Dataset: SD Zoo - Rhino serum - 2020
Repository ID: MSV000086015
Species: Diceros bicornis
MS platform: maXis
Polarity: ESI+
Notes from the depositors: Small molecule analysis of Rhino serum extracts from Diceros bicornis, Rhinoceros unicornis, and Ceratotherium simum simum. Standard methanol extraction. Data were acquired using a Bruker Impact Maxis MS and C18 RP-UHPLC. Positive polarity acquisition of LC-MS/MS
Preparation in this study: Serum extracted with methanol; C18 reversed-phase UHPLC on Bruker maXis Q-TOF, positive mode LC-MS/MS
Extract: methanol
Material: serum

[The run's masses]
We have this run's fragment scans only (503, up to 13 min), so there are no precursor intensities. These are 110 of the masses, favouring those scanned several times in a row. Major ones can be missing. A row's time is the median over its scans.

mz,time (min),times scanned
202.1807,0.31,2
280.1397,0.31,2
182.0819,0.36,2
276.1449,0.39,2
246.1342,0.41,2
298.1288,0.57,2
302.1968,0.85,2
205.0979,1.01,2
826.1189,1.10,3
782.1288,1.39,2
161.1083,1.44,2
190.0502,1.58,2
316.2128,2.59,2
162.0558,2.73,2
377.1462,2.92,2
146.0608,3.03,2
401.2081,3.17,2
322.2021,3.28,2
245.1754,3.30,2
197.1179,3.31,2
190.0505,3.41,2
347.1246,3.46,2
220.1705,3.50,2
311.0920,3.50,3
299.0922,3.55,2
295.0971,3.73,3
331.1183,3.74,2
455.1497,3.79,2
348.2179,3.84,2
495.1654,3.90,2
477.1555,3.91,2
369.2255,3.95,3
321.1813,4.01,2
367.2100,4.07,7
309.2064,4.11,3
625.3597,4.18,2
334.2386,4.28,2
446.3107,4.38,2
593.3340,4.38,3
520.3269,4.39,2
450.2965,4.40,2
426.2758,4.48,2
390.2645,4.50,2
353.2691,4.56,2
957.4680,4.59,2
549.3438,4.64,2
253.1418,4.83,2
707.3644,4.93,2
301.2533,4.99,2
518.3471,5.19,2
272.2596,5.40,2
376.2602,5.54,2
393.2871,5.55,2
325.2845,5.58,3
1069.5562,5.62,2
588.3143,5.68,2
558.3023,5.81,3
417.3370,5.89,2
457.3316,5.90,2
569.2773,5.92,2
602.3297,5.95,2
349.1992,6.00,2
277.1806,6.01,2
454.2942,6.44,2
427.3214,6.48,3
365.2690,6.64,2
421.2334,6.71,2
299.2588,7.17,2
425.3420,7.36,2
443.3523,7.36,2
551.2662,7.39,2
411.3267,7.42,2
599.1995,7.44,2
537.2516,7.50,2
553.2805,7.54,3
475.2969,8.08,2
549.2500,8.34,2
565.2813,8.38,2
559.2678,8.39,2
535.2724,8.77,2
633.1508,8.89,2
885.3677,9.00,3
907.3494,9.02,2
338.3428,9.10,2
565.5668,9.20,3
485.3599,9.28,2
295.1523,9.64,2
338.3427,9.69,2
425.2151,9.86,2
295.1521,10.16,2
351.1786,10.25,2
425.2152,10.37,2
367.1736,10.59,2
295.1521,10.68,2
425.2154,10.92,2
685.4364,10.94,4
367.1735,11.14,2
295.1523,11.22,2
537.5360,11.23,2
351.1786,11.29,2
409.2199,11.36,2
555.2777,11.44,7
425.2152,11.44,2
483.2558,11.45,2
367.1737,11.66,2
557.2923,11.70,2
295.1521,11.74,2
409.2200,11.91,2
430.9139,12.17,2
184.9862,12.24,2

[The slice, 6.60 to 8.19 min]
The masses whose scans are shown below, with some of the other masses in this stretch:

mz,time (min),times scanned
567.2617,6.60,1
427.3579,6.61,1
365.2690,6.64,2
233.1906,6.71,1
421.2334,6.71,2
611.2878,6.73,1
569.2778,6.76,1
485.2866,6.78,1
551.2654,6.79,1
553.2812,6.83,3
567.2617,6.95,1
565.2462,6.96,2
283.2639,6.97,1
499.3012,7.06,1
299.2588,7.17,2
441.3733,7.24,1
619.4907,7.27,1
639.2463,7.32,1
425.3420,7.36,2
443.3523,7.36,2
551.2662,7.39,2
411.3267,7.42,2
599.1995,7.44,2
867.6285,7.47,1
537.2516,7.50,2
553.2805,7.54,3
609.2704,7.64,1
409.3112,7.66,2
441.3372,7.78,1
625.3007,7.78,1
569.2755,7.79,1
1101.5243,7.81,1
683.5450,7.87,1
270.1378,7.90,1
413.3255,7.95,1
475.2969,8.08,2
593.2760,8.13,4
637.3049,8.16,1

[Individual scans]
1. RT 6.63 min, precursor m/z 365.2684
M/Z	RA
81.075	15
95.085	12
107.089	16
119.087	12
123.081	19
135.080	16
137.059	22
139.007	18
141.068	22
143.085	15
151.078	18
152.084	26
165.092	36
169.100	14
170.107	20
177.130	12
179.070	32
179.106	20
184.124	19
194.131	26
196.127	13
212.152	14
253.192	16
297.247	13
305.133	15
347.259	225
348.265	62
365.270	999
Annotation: C22H37O4+; most likely C22H36O4 as [M+H]+. No structure assigned. A better scan would help confirm this. (p = 0.83).
Assigned peaks:
- 365.270 C22H37O4+ (precursor)
- 347.259 C22H35O3+
- 297.247 C18H33O3+
- 165.092 C10H13O2+
- 137.059 C8H9O2+
- 135.080 C9H11O+
- 123.081 C8H11O+
- 119.087 C9H11+
- 95.085 C7H11+

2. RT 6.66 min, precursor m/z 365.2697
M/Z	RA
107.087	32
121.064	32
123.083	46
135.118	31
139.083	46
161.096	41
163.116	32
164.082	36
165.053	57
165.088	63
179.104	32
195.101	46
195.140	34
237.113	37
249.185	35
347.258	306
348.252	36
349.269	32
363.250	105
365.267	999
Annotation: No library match. Formula: undetermined. Low-mass fragments fit 135.118 C10H15+, 107.087 C8H11+.

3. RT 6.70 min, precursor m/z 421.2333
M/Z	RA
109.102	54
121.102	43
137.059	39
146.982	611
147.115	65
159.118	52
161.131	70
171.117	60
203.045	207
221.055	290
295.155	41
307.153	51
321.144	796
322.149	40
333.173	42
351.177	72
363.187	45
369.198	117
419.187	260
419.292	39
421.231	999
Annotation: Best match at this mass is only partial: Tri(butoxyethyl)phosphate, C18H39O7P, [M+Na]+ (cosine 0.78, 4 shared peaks). Formula: undetermined. Low-mass fragments fit 159.118 C12H15+, 121.102 C9H13+, 109.102 C8H13+.

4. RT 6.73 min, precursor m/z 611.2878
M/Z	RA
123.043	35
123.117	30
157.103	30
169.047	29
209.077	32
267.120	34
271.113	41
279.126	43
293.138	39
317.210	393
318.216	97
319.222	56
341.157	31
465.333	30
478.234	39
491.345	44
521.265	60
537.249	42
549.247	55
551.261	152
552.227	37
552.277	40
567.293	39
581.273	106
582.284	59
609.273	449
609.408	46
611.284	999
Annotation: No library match. Formula: undetermined. Low-mass fragments fit 157.103 C12H13+, 123.117 C9H15+.

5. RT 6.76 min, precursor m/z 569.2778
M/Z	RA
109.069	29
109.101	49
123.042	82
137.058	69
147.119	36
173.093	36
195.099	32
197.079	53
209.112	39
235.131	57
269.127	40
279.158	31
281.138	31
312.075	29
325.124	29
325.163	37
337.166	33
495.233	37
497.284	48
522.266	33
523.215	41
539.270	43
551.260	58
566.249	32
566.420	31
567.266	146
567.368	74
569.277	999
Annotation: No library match. Formula: undetermined. Neutral losses: CH2O to 539.270.

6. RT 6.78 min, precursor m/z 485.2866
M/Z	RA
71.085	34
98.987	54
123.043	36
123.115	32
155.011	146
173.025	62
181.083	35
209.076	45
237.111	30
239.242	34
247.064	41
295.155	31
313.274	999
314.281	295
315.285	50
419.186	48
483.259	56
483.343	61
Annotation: Likely the lipid LPG 16:0 (C22H45O9P, [M+H]+). (p = 0.88).
Assigned peaks:
- 313.274 C19H37O3+
- 155.011 C3H8O5P+

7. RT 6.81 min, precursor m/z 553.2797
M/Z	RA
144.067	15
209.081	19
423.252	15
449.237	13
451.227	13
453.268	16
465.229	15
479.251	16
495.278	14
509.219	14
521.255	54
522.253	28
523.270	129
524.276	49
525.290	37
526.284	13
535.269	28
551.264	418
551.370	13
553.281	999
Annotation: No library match. Formula: undetermined. Neutral losses: CH2O to 523.270, CH4O to 521.255.

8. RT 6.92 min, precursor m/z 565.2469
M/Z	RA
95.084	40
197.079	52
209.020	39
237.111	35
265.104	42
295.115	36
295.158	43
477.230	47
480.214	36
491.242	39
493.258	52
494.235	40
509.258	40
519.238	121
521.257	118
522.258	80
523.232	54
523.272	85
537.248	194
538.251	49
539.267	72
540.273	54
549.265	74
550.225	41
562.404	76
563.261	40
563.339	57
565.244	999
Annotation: Ion formula probably C33H33N4O5+.

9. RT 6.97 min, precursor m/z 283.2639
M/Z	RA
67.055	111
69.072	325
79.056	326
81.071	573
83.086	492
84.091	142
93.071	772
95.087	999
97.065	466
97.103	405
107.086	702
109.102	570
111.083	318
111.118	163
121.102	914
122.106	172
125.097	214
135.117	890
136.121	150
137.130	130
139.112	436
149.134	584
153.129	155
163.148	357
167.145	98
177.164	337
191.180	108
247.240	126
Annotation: C18H35O2+; most likely C18H34O2 as [M+H]+. No structure assigned. (p = 0.85). Class: Fatty Acyls.
Assigned peaks:
- 167.145 C11H19O+
- 153.129 C10H17O+
- 149.134 C11H17+
- 139.112 C9H15O+
- 135.117 C10H15+
- 125.097 C8H13O+
- 121.102 C9H13+
- 111.118 C8H15+
- 109.102 C8H13+
- 107.086 C8H11+
- 97.103 C7H13+
- 97.065 C6H9O+
- 95.087 C7H11+
- 93.071 C7H9+
- 83.086 C6H11+
- 81.071 C6H9+
- 67.055 C5H7+

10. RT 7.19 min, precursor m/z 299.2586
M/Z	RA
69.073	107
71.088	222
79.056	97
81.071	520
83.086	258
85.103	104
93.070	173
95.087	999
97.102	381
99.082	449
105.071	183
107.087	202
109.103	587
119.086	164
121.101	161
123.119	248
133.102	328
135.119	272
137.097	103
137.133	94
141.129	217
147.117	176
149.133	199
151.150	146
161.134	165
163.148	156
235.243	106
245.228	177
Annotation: C18H35O3+; most likely C18H34O3 as [M+H]+. No structure assigned. (p = 0.81). Class: Fatty Acyls.
Assigned peaks:
- 245.228 C18H29+
- 235.243 C17H31+
- 161.134 C12H17+
- 151.150 C11H19+
- 149.133 C11H17+
- 147.117 C11H15+
- 141.129 C9H17O+
- 137.133 C10H17+
- 137.097 C9H13O+
- 133.102 C10H13+
- 123.119 C9H15+
- 119.086 C9H11+
- 109.103 C8H13+
- 107.087 C8H11+
- 105.071 C8H9+
- 99.082 C6H11O+
- 97.102 C7H13+
- 95.087 C7H11+
- 93.070 C7H9+
- 83.086 C6H11+
- 81.071 C6H9+
Possible structures for C18H34O3 [M+H]+ (probability):
- 9-Oxooctadecanoic acid, CCCCCCCCCC(=O)CCCCCCCC(=O)O, p=0.46
- 10-Oxooctadecanoic acid, CCCCCCCCC(=O)CCCCCCCCC(=O)O, p=0.05
- FA 18:1+1O, CCCCCCCCC1OC1CCCCCCCC(=O)O, p=0.04
- none of these, p=0.45

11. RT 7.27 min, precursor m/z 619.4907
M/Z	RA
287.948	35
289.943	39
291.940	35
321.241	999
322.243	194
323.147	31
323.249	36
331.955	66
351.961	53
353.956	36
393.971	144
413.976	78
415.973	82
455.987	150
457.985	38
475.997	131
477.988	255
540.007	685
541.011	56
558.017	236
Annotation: The ion is C36H68NaO6+. Some main peaks are unassigned, so the spectrum may be mixed.

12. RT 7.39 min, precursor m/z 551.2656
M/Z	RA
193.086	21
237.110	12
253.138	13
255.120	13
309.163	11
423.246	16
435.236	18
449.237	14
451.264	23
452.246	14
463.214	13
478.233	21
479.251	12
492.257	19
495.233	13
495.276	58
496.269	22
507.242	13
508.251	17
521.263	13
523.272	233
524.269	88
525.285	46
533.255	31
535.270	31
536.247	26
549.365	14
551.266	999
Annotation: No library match. Formula: undetermined. Neutral losses: H2O to 533.255, CO to 523.272.

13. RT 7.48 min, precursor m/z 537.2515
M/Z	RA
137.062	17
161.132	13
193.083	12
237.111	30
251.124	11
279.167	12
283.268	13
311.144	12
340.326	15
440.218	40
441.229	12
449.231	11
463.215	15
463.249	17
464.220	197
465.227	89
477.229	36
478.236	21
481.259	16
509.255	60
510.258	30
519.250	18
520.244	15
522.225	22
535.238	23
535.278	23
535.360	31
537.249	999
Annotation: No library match. Formula: undetermined. Neutral losses: CO to 509.255, C2H4O2 to 477.229.

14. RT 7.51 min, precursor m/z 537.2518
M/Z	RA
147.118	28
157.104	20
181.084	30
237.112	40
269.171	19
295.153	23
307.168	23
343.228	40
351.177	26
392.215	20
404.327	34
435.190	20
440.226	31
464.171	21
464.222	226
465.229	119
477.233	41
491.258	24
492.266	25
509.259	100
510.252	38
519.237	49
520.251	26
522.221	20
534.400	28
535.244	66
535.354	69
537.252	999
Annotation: C32H33N4O4+; most likely C32H32N4O4 as [M+H]+. No structure assigned. A better scan would help confirm this. (p = 0.74).
Assigned peaks:
- 537.252 C32H33N4O4+ (precursor)
- 509.259 C31H33N4O3+
- 477.233 C30H29N4O2+
- 465.229 C29H29N4O2+
- 464.222 C31H30NO3+
- 440.226 C29H30NO3+
- 392.215 C27H26N3+
- 351.177 C26H23O+
- 307.168 C16H23N2O4+
- 147.118 C11H15+
Possible structures for C32H32N4O4 [M+H]+ (probability):
- C=Cc1c(C)c2cc3nc(cc4[nH]c(cc5nc(cc1[nH]2)C(C)=C5CC)c(C)c4C(=O)O)C(CCC(=O)O)=C3C, p=0.08
- CCC1=C(C)C2=CC3=NC(=CC4=NC(=CC5=NC(=CC1=N2)C(C)=C5)C(C)=C4CCC(=O)O)C(CCC(=O)O)=C3C, p=0.04
- none of these, p=0.88

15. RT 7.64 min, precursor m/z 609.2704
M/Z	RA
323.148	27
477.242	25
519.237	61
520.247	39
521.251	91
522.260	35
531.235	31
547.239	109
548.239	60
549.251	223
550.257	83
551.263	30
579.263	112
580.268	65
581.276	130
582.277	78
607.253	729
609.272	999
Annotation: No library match. Formula: undetermined. Neutral losses: CO to 581.276, CH2O to 579.263, C2H4O2 to 549.251.

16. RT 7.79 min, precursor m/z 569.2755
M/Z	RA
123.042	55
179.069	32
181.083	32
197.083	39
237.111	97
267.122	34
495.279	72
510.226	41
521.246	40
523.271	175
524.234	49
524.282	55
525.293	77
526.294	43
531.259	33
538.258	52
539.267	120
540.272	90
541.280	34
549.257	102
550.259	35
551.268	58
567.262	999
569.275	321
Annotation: Ion formula probably C33H37N4O5+.

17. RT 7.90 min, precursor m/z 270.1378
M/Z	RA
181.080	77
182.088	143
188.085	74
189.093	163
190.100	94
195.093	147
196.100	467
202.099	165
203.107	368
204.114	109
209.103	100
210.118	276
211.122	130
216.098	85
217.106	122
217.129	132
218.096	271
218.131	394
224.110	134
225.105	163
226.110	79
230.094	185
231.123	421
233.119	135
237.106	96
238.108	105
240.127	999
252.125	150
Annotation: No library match. Formula: undetermined. Neutral losses: CH2O to 240.127, C2H4O2 to 210.118.

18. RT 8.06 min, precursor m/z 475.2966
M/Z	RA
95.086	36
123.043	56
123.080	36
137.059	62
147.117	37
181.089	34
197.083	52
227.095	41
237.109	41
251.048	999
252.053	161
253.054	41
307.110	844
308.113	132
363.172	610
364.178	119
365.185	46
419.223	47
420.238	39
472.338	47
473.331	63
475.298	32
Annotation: C28H44O4P+; most likely C28H43O4P as [M+H]+. No structure assigned. (p = 0.87). Class: Organic phosphoric acids and derivatives.
Assigned peaks:
- 475.298 C28H44O4P+ (precursor)
- 363.172 C20H28O4P+
- 307.110 C16H20O4P+
- 251.048 C12H12O4P+

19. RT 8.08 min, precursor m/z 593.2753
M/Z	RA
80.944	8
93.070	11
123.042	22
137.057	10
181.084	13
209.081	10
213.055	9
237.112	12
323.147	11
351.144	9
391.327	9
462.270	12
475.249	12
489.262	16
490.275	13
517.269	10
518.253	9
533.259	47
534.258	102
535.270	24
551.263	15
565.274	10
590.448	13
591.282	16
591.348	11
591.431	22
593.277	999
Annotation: Ion formula probably C32H42NaO9+.

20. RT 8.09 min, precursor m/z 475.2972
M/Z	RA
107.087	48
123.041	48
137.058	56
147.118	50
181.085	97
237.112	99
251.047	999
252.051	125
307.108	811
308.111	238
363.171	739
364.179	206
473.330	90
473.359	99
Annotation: Ion formula probably C28H44O4P+. A better scan would help confirm this.

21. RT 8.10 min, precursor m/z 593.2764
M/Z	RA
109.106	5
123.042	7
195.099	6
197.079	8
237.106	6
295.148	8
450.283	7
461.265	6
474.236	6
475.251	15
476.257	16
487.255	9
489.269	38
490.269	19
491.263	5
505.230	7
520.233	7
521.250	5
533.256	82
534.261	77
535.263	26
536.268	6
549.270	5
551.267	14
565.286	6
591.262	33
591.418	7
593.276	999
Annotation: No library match. Formula: undetermined. Neutral losses: C2H2O to 551.267, C2H4O2 to 533.256.

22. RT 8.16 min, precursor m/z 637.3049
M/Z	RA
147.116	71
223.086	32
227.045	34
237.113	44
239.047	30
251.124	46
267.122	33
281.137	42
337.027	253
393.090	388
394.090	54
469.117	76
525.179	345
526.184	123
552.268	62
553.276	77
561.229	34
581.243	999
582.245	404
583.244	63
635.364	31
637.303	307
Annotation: Ion formula probably C33H51O8P2+. (p = 0.58).
Assigned peaks:
- 637.303 C33H51O8P2+ (precursor)
- 581.243 C29H43O8P2+
- 525.179 C25H35O8P2+
- 393.090 C15H23O8P2+
- 237.113 C13H17O4+
Possible structures for C33H50O8P2 [M+H]+ (probability):
- CC(C)(C)c1ccc(OP2(=O)OCC3(CO2)COP(=O)(Oc2ccc(C(C)(C)C)cc2C(C)(C)C)OC3)c(C(C)(C)C)c1, p=0.47
- none of these, p=0.53

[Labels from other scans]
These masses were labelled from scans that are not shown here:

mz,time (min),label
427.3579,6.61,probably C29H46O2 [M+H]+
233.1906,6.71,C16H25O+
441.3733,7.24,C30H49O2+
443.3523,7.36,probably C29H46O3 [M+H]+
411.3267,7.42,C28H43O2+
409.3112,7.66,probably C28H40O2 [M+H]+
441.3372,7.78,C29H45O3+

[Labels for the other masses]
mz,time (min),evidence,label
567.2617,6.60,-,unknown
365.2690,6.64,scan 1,probably C22H36O4 [M+H]+
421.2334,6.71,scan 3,unknown
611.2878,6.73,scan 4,unknown
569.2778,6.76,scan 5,unknown
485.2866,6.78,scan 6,"likely LPG 16:0, C22H45O9P [M+H]+"
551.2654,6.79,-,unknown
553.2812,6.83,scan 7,unknown
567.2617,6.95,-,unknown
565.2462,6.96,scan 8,tentatively C33H33N4O5+
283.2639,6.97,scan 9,probably C18H34O2 [M+H]+
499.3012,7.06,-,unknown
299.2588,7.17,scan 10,probably C18H34O3 [M+H]+
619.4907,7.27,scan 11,probably C36H68NaO6+ (the spectrum may be mixed)
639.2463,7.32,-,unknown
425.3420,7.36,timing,probably [M+H-H2O]+ of the molecule that gives 443.3523 (C29H46O3)
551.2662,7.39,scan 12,unknown
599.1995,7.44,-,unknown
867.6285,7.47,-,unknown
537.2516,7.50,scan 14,probably C32H32N4O4 [M+H]+
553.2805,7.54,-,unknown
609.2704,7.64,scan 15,unknown
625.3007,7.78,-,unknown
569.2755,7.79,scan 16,tentatively C33H37N4O5+
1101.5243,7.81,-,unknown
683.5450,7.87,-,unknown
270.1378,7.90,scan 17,unknown
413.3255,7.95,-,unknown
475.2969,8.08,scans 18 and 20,probably C28H43O4P [M+H]+
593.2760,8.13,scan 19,tentatively C32H42NaO9+
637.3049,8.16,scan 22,tentatively C33H51O8P2+

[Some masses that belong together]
- At 7.36 min, 2 masses probably come from one molecule, C29H46O3: 443.3523 [M+H]+ and 425.3420 [M+H-H2O]+.